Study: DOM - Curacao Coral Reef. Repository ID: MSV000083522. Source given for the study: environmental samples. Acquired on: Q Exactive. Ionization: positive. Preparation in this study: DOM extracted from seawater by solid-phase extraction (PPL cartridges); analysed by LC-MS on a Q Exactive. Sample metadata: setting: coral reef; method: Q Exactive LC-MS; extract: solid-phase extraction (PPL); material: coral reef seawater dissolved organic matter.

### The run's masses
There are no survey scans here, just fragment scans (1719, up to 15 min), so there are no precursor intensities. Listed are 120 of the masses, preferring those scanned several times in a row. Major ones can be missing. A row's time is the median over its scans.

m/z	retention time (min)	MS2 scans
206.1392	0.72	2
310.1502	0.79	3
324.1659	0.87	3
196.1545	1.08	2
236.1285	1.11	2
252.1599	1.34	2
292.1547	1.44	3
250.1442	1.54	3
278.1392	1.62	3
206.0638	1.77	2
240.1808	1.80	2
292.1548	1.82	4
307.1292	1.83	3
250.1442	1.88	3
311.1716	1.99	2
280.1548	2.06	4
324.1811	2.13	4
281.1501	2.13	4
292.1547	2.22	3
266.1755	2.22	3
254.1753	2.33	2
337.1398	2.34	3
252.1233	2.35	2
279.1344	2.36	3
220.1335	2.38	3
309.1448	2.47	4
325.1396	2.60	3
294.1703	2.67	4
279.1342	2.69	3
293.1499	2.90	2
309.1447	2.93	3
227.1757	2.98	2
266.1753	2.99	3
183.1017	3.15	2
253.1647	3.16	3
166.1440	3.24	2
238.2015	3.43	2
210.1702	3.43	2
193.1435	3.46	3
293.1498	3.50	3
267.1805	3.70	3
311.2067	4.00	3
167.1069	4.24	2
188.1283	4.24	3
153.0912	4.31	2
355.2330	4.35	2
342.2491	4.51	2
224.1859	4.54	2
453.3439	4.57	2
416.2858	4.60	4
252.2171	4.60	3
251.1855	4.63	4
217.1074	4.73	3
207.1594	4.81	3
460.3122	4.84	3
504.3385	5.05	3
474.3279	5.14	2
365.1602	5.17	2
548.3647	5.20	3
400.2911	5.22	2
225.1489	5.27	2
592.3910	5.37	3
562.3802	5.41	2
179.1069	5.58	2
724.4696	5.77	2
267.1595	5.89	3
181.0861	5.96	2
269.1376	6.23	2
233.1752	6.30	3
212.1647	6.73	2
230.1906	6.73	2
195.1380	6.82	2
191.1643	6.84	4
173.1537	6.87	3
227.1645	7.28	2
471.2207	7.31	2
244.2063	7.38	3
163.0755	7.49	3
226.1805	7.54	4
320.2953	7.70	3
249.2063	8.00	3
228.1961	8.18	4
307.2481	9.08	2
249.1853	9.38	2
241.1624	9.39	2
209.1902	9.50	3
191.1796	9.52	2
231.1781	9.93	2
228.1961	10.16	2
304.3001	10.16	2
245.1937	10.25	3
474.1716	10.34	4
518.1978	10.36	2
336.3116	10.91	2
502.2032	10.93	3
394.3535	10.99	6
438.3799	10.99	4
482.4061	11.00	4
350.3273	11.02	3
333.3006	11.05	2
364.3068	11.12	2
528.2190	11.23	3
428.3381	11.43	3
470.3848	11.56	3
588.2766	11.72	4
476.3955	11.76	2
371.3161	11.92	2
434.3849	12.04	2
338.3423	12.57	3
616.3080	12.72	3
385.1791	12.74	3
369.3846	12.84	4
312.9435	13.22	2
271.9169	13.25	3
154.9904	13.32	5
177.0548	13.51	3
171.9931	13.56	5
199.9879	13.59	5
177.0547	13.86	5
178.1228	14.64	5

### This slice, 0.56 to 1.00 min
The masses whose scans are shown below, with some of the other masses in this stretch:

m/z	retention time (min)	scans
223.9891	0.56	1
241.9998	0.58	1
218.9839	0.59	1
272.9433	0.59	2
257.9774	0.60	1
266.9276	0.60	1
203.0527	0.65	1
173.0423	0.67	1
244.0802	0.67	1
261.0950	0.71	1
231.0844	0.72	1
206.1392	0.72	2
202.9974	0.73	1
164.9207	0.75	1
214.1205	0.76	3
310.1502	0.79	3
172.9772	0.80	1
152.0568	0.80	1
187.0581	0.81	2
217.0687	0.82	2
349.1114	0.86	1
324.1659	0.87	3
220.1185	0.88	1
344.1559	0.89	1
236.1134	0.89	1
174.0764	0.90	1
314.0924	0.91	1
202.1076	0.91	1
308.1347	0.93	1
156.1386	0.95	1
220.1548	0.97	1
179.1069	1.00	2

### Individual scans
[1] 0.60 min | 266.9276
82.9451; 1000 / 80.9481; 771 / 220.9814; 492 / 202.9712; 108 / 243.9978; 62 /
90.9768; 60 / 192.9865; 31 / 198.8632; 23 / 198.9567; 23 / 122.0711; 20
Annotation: Reads as inorganic or metal-containing ion.

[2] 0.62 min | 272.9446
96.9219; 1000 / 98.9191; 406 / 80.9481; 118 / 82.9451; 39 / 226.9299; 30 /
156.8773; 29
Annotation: Reads as inorganic or metal-containing ion.

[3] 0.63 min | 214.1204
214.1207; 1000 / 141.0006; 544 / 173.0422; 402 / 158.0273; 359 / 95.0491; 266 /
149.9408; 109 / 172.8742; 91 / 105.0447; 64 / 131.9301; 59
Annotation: Reads as inorganic or metal-containing ion. This scan alone may not settle the call.

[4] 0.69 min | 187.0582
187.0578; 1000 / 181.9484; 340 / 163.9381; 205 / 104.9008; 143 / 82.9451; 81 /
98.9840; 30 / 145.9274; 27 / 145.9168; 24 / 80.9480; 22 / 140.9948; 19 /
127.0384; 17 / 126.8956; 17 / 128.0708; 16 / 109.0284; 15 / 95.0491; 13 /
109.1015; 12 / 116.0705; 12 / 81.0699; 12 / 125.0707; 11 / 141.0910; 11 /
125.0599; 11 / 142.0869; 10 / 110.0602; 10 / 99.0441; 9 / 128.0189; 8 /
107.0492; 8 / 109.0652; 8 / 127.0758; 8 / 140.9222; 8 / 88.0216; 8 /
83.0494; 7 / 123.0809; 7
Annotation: Tentative composition C6H12NaO5+.

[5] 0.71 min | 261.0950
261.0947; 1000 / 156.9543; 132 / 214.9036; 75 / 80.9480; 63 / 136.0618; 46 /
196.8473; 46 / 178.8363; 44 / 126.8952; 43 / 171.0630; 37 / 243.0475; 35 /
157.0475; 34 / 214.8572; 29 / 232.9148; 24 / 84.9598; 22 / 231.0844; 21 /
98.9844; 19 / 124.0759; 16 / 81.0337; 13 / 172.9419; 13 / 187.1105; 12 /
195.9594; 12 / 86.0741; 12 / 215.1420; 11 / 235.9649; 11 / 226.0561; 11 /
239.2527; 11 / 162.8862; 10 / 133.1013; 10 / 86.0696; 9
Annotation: Mass differences fit CH2O to 231.0844. Small ions: 133.1013 C10H13+, 124.0759 C7H10NO+, 81.0337 C5H5O+.

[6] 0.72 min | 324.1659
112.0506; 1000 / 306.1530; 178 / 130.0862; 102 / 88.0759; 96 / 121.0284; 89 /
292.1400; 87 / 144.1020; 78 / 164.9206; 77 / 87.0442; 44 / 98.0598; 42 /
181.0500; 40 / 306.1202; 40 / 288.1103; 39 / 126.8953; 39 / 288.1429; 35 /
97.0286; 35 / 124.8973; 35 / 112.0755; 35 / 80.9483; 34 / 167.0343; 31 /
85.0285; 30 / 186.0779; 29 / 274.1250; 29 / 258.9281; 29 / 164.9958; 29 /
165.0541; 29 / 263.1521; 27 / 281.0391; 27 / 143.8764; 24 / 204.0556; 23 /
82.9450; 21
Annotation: Tentative composition C13H26NO8+. This scan alone may not settle the call.

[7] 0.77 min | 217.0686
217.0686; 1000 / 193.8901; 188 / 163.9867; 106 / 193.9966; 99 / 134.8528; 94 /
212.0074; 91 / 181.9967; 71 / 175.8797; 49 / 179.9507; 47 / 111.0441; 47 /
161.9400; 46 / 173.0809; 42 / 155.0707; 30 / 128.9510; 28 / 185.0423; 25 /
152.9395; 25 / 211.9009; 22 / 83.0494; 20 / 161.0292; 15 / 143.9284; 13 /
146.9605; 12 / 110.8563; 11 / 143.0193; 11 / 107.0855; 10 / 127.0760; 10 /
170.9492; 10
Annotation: Tentative composition C7H14NaO6+. This scan alone may not settle the call.

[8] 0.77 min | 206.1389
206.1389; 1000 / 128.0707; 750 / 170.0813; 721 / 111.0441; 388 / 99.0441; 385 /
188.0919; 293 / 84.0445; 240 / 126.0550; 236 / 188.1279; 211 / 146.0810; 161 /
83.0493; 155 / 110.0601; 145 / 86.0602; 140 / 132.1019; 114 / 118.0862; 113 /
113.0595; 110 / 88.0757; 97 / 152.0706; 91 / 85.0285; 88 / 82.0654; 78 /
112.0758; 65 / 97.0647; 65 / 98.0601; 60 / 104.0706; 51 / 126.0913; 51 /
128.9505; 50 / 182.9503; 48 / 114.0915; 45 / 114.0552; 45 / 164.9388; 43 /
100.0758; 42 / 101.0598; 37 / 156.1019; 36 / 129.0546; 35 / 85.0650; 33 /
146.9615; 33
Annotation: The ion is C9H20NO4+.
Fragment ions:
  m/z 82.0654 C5H8N+
  m/z 83.0493 C5H7O+
  m/z 84.0445 C4H6NO+
  m/z 85.0285 C4H5O2+
  m/z 85.0650 C5H9O+ loss of C4H11NO3
  m/z 86.0602 C4H8NO+ loss of C5H12O3
  m/z 88.0757 C4H10NO+ loss of C5H10O3
  m/z 97.0647 C6H9O+
  m/z 98.0601 C5H8NO+
  m/z 99.0441 C5H7O2+
  m/z 100.0758 C5H10NO+ loss of C4H10O3
  m/z 101.0598 C5H9O2+ loss of C4H11NO2
  m/z 104.0706 C4H10NO2+ loss of C5H10O2
  m/z 110.0601 C6H8NO+
  m/z 111.0441 C6H7O2+
  m/z 112.0758 C6H10NO+
  m/z 113.0595 C6H9O2+
  m/z 114.0915 C6H12NO+ loss of C3H8O3
  m/z 118.0862 C5H12NO2+ loss of C4H8O2
  m/z 126.0550 C6H8NO2+
  m/z 126.0913 C7H12NO+
  m/z 128.0707 C6H10NO2+
  m/z 129.0546 C6H9O3+
  m/z 132.1019 C6H14NO2+ loss of C3H6O2
  m/z 146.0810 C6H12NO3+ loss of C3H8O
  m/z 156.1019 C8H14NO2+
  m/z 188.1279 C9H18NO3+ loss of H2O
  m/z 206.1389 C9H20NO4+ precursor

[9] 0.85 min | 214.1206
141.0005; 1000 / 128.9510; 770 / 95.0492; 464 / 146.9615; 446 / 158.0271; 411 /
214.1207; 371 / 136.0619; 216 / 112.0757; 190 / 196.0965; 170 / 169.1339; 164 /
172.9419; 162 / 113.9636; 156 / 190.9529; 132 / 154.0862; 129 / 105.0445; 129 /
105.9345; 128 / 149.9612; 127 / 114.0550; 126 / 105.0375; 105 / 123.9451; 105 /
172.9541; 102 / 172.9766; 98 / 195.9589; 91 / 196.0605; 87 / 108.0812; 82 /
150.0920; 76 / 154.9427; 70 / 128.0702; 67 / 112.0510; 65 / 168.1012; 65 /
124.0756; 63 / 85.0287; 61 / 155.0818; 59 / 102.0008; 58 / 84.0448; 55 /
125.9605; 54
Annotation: Reads as inorganic or metal-containing ion. This scan alone may not settle the call.

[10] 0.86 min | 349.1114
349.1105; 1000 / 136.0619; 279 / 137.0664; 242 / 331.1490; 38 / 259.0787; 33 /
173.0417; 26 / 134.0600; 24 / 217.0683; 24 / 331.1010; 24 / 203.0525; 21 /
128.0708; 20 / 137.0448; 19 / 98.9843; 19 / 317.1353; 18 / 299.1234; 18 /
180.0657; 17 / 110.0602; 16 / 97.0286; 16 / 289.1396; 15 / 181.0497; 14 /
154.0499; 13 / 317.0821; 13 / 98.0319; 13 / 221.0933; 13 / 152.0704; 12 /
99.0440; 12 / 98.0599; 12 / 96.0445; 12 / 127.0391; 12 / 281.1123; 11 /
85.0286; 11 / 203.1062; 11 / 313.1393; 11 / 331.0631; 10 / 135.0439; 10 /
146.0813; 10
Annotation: Tentative composition C12H22NaO10+. Another ion of the same compound would help confirm this.

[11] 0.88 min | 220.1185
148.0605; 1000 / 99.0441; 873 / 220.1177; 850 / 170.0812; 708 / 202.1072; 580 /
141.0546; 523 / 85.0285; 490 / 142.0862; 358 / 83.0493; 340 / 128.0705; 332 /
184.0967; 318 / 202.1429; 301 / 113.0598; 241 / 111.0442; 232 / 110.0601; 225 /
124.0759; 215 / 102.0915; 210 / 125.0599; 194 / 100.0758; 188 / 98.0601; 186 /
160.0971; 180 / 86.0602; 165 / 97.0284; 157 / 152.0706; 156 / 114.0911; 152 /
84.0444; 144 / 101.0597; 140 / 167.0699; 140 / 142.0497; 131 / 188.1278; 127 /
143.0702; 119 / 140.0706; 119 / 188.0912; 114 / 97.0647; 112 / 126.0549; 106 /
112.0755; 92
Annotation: Ion C9H18NO5+, likely [M+H]+ of C9H17NO5; structure open.
Fragment ions:
  m/z 83.0493 C5H7O+ loss of C4H11NO4
  m/z 84.0444 C4H6NO+ loss of C5H12O4
  m/z 85.0285 C4H5O2+ loss of C5H13NO3
  m/z 86.0602 C4H8NO+ loss of C5H10O4
  m/z 97.0284 C5H5O2+
  m/z 97.0647 C6H9O+ loss of C3H9NO4
  m/z 98.0601 C5H8NO+ loss of C4H10O4
  m/z 99.0441 C5H7O2+ loss of C4H11NO3
  m/z 100.0758 C5H10NO+ loss of C4H8O4
  m/z 101.0597 C5H9O2+ loss of C4H9NO3
  m/z 102.0915 C5H12NO+ loss of C4H6O4
  m/z 110.0601 C6H8NO+
  m/z 111.0442 C6H7O2+
  m/z 112.0755 C6H10NO+ loss of C3H8O4
  m/z 113.0598 C6H9O2+ loss of C3H9NO3
  m/z 114.0911 C6H12NO+ loss of C3H6O4
  m/z 124.0759 C7H10NO+
  m/z 125.0599 C7H9O2+
  m/z 126.0549 C6H8NO2+
  m/z 128.0705 C6H10NO2+ loss of C3H8O3
  m/z 140.0706 C7H10NO2+
  m/z 141.0546 C7H9O3+
  m/z 142.0497 C6H8NO3+
  m/z 142.0862 C7H12NO2+ loss of C2H6O3
  m/z 143.0702 C7H11O3+ loss of C2H7NO2
  m/z 148.0605 C5H10NO4+ loss of C4H8O
  m/z 152.0706 C8H10NO2+
  m/z 160.0971 C7H14NO3+ loss of C2H4O2
  m/z 167.0699 C9H11O3+ loss of 2 H2O + NH3
  m/z 170.0812 C8H12NO3+
  m/z 184.0967 C9H14NO3+ loss of 2 H2O
  m/z 188.0912 C8H14NO4+ loss of CH4O
  m/z 202.1072 C9H16NO4+ loss of H2O
  m/z 220.1177 C9H18NO5+ precursor

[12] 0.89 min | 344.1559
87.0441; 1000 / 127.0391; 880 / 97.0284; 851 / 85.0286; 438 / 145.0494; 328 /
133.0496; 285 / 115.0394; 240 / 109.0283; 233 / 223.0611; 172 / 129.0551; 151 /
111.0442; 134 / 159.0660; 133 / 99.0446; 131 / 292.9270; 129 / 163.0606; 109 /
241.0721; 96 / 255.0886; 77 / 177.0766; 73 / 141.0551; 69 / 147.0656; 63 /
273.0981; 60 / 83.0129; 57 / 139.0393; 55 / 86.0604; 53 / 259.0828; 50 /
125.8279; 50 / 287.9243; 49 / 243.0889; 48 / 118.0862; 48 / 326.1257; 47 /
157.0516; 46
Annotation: Ion C12H26NO10+, likely [M+NH4]+ of C12H22O10; structure open. Likely class: Organooxygen compounds.
Fragment ions:
  m/z 83.0129 C4H3O2+
  m/z 85.0286 C4H5O2+
  m/z 87.0441 C4H7O2+
  m/z 97.0284 C5H5O2+
  m/z 99.0446 C5H7O2+
  m/z 109.0283 C6H5O2+
  m/z 111.0442 C6H7O2+
  m/z 115.0394 C5H7O3+
  m/z 127.0391 C6H7O3+
  m/z 129.0551 C6H9O3+
  m/z 133.0496 C5H9O4+
  m/z 139.0393 C7H7O3+
  m/z 141.0551 C7H9O3+
  m/z 145.0494 C6H9O4+
  m/z 147.0656 C6H11O4+ loss of C6H15NO6
  m/z 159.0660 C7H11O4+
  m/z 163.0606 C6H11O5+ loss of C6H15NO5
  m/z 177.0766 C7H13O5+ loss of C5H13NO5

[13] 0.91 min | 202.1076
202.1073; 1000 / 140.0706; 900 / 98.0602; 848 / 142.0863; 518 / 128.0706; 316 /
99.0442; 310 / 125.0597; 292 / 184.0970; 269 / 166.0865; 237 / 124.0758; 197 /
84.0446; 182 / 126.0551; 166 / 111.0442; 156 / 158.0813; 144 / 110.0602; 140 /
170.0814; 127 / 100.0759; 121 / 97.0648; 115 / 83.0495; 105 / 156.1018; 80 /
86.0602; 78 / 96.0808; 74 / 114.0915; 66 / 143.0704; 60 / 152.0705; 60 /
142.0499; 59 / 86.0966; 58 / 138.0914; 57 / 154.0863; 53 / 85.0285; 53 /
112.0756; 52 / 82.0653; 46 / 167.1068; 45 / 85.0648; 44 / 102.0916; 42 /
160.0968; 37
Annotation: Appears at about the same time as scan 11, and the two masses fit one molecule, C9H17NO5, as [M+H]+ there and [M+H-H2O]+ here. The ion is then C9H16NO4+.
Fragment ions:
  m/z 82.0653 C5H8N+ loss of C4H8O4
  m/z 83.0495 C5H7O+ loss of C4H9NO3
  m/z 84.0446 C4H6NO+ loss of C5H10O3
  m/z 85.0285 C4H5O2+ loss of C5H11NO2
  m/z 85.0648 C5H9O+ loss of C4H7NO3
  m/z 86.0602 C4H8NO+ loss of C5H8O3
  m/z 86.0966 C5H12N+ loss of C4H4O4
  m/z 96.0808 C6H10N+ loss of C3H6O4
  m/z 97.0648 C6H9O+ loss of C3H7NO3
  m/z 98.0602 C5H8NO+ loss of C4H8O3
  m/z 99.0442 C5H7O2+ loss of C4H9NO2
  m/z 100.0759 C5H10NO+ loss of C4H6O3
  m/z 102.0916 C5H12NO+ loss of C4H4O3
  m/z 110.0602 C6H8NO+ loss of C3H8O3
  m/z 111.0442 C6H7O2+ loss of C3H9NO2
  m/z 112.0756 C6H10NO+ loss of C3H6O3
  m/z 114.0915 C6H12NO+ loss of C3H4O3
  m/z 124.0758 C7H10NO+ loss of C2H6O3
  m/z 125.0597 C7H9O2+ loss of C2H7NO2
  m/z 126.0551 C6H8NO2+ loss of C3H8O2
  m/z 128.0706 C6H10NO2+ loss of C3H6O2
  m/z 138.0914 C8H12NO+ loss of CH2O2 + H2O
  m/z 140.0706 C7H10NO2+ loss of C2H6O2
  m/z 142.0499 C6H8NO3+ loss of C3H8O
  m/z 142.0863 C7H12NO2+ loss of C2H4O2
  m/z 143.0704 C7H11O3+ loss of C2H5NO
  m/z 152.0705 C8H10NO2+
  m/z 154.0863 C8H12NO2+ loss of CH4O2
  m/z 156.1018 C8H14NO2+ loss of CH2O2
  m/z 158.0813 C7H12NO3+ loss of C2H4O
  m/z 160.0968 C7H14NO3+ loss of C2H2O
  m/z 166.0865 C9H12NO2+ loss of 2 H2O
  m/z 170.0814 C8H12NO3+ loss of CH4O
  m/z 184.0970 C9H14NO3+ loss of H2O
  m/z 202.1073 C9H16NO4+ precursor

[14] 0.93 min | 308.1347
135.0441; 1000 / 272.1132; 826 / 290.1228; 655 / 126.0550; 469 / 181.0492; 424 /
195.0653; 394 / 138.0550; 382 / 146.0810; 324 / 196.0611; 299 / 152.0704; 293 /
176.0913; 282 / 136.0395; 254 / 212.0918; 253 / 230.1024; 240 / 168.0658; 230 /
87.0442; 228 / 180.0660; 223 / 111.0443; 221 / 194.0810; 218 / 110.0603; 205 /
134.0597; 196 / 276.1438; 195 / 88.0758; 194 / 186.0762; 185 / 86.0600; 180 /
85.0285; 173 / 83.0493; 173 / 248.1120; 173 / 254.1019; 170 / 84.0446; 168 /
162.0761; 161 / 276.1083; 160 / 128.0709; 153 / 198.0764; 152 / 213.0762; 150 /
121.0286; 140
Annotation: Ion C12H22NO8+, likely [M+H]+ of C12H21NO8; structure open. Likely class: Organooxygen compounds.
Fragment ions:
  m/z 83.0493 C5H7O+
  m/z 84.0446 C4H6NO+
  m/z 85.0285 C4H5O2+
  m/z 86.0600 C4H8NO+
  m/z 87.0442 C4H7O2+
  m/z 88.0758 C4H10NO+
  m/z 110.0603 C6H8NO+ loss of C6H14O7
  m/z 111.0443 C6H7O2+ loss of C6H15NO6
  m/z 121.0286 C7H5O2+
  m/z 126.0550 C6H8NO2+ loss of C6H14O6
  m/z 128.0709 C6H10NO2+ loss of C6H12O6
  m/z 134.0597 C8H8NO+
  m/z 135.0441 C8H7O2+
  m/z 136.0395 C7H6NO2+
  m/z 138.0550 C7H8NO2+
  m/z 146.0810 C6H12NO3+ loss of C6H10O5
  m/z 152.0704 C8H10NO2+
  m/z 162.0761 C6H12NO4+ loss of C6H10O4
  m/z 168.0658 C8H10NO3+
  m/z 176.0913 C7H14NO4+ loss of C5H8O4
  m/z 180.0660 C9H10NO3+
  m/z 181.0492 C9H9O4+
  m/z 186.0762 C8H12NO4+ loss of C4H10O4
  m/z 194.0810 C10H12NO3+
  m/z 195.0653 C10H11O4+
  m/z 196.0611 C9H10NO4+
  m/z 198.0764 C9H12NO4+
  m/z 212.0918 C10H14NO4+
  m/z 213.0762 C10H13O5+
  m/z 230.1024 C10H16NO5+ loss of C2H6O3
  m/z 248.1120 C10H18NO6+ loss of C2H4O2
  m/z 254.1019 C12H16NO5+ loss of 3 H2O
  m/z 272.1132 C12H18NO6+ loss of 2 H2O
  m/z 276.1083 C11H18NO7+ loss of CH4O
  m/z 290.1228 C12H20NO7+ loss of H2O

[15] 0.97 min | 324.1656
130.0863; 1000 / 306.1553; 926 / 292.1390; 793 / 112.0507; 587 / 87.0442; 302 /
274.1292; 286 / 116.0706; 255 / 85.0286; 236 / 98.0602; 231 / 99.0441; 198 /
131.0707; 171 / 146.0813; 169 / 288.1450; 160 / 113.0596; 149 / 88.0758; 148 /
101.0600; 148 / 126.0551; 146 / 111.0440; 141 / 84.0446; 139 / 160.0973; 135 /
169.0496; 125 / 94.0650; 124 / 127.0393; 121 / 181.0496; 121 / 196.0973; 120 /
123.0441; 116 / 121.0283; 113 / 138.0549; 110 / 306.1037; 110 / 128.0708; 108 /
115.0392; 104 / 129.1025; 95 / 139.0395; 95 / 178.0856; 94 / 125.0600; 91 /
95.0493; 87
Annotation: Ion C13H26NO8+, likely [M+H]+ of C13H25NO8; structure open. This scan alone may not settle the call.
Fragment ions:
  m/z 84.0446 C4H6NO+
  m/z 85.0286 C4H5O2+
  m/z 87.0442 C4H7O2+
  m/z 88.0758 C4H10NO+
  m/z 94.0650 C6H8N+
  m/z 95.0493 C6H7O+
  m/z 98.0602 C5H8NO+
  m/z 99.0441 C5H7O2+
  m/z 101.0600 C5H9O2+
  m/z 111.0440 C6H7O2+
  m/z 113.0596 C6H9O2+
  m/z 115.0392 C5H7O3+
  m/z 116.0706 C5H10NO2+
  m/z 121.0283 C7H5O2+
  m/z 123.0441 C7H7O2+
  m/z 125.0600 C7H9O2+
  m/z 126.0551 C6H8NO2+
  m/z 127.0393 C6H7O3+
  m/z 128.0708 C6H10NO2+ loss of C7H16O6
  m/z 130.0863 C6H12NO2+ loss of C7H14O6
  m/z 131.0707 C6H11O3+ loss of C7H15NO5
  m/z 138.0549 C7H8NO2+
  m/z 139.0395 C7H7O3+
  m/z 146.0813 C6H12NO3+ loss of C7H14O5
  m/z 160.0973 C7H14NO3+ loss of C6H12O5
  m/z 169.0496 C8H9O4+
  m/z 178.0856 C10H12NO2+
  m/z 196.0973 C10H14NO3+
  m/z 274.1292 C12H20NO6+
  m/z 288.1450 C13H22NO6+ loss of 2 H2O
  m/z 292.1390 C12H22NO7+ loss of CH4O
  m/z 306.1553 C13H24NO7+ loss of H2O

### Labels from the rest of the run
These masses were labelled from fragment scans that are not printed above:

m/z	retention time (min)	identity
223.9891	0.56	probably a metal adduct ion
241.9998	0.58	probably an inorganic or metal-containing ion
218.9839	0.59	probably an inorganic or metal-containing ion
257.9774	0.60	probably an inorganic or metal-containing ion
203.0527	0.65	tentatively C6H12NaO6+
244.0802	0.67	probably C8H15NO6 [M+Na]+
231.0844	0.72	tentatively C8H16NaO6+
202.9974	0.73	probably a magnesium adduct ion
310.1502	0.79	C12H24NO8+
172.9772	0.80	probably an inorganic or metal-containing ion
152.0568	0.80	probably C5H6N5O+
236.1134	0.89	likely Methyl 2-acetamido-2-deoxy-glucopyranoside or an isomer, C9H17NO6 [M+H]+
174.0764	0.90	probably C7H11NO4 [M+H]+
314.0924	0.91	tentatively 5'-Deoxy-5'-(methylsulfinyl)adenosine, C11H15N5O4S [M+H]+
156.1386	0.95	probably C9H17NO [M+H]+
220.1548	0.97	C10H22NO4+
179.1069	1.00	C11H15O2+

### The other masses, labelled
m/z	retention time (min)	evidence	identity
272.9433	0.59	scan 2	probably an inorganic or metal-containing ion
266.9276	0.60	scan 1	probably an inorganic or metal-containing ion
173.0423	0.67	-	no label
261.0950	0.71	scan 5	no label
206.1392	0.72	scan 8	C9H20NO4+
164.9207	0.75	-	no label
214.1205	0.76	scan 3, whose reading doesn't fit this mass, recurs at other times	no label (perhaps background, or a peak's tail)
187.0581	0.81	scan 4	tentatively C6H12NaO5+
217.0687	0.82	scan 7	tentatively C7H14NaO6+
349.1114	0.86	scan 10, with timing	probably [M+Na]+ of the molecule that gives 344.1559 (C12H22O10)
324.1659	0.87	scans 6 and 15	probably C13H25NO8 [M+H]+
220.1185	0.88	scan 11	probably C9H17NO5 [M+H]+
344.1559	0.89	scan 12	probably C12H22O10 [M+NH4]+
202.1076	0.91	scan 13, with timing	probably [M+H-H2O]+ of the molecule that gives 220.1185 (C9H17NO5)
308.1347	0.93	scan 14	probably C12H21NO8 [M+H]+

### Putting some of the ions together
- At 0.88 min, 2 masses probably come from one molecule, C9H17NO5: 220.1185 [M+H]+ and 202.1076 [M+H-H2O]+.
- At 0.89 min, 2 masses probably come from one molecule, C12H22O10: 344.1559 [M+NH4]+ and 349.1114 [M+Na]+.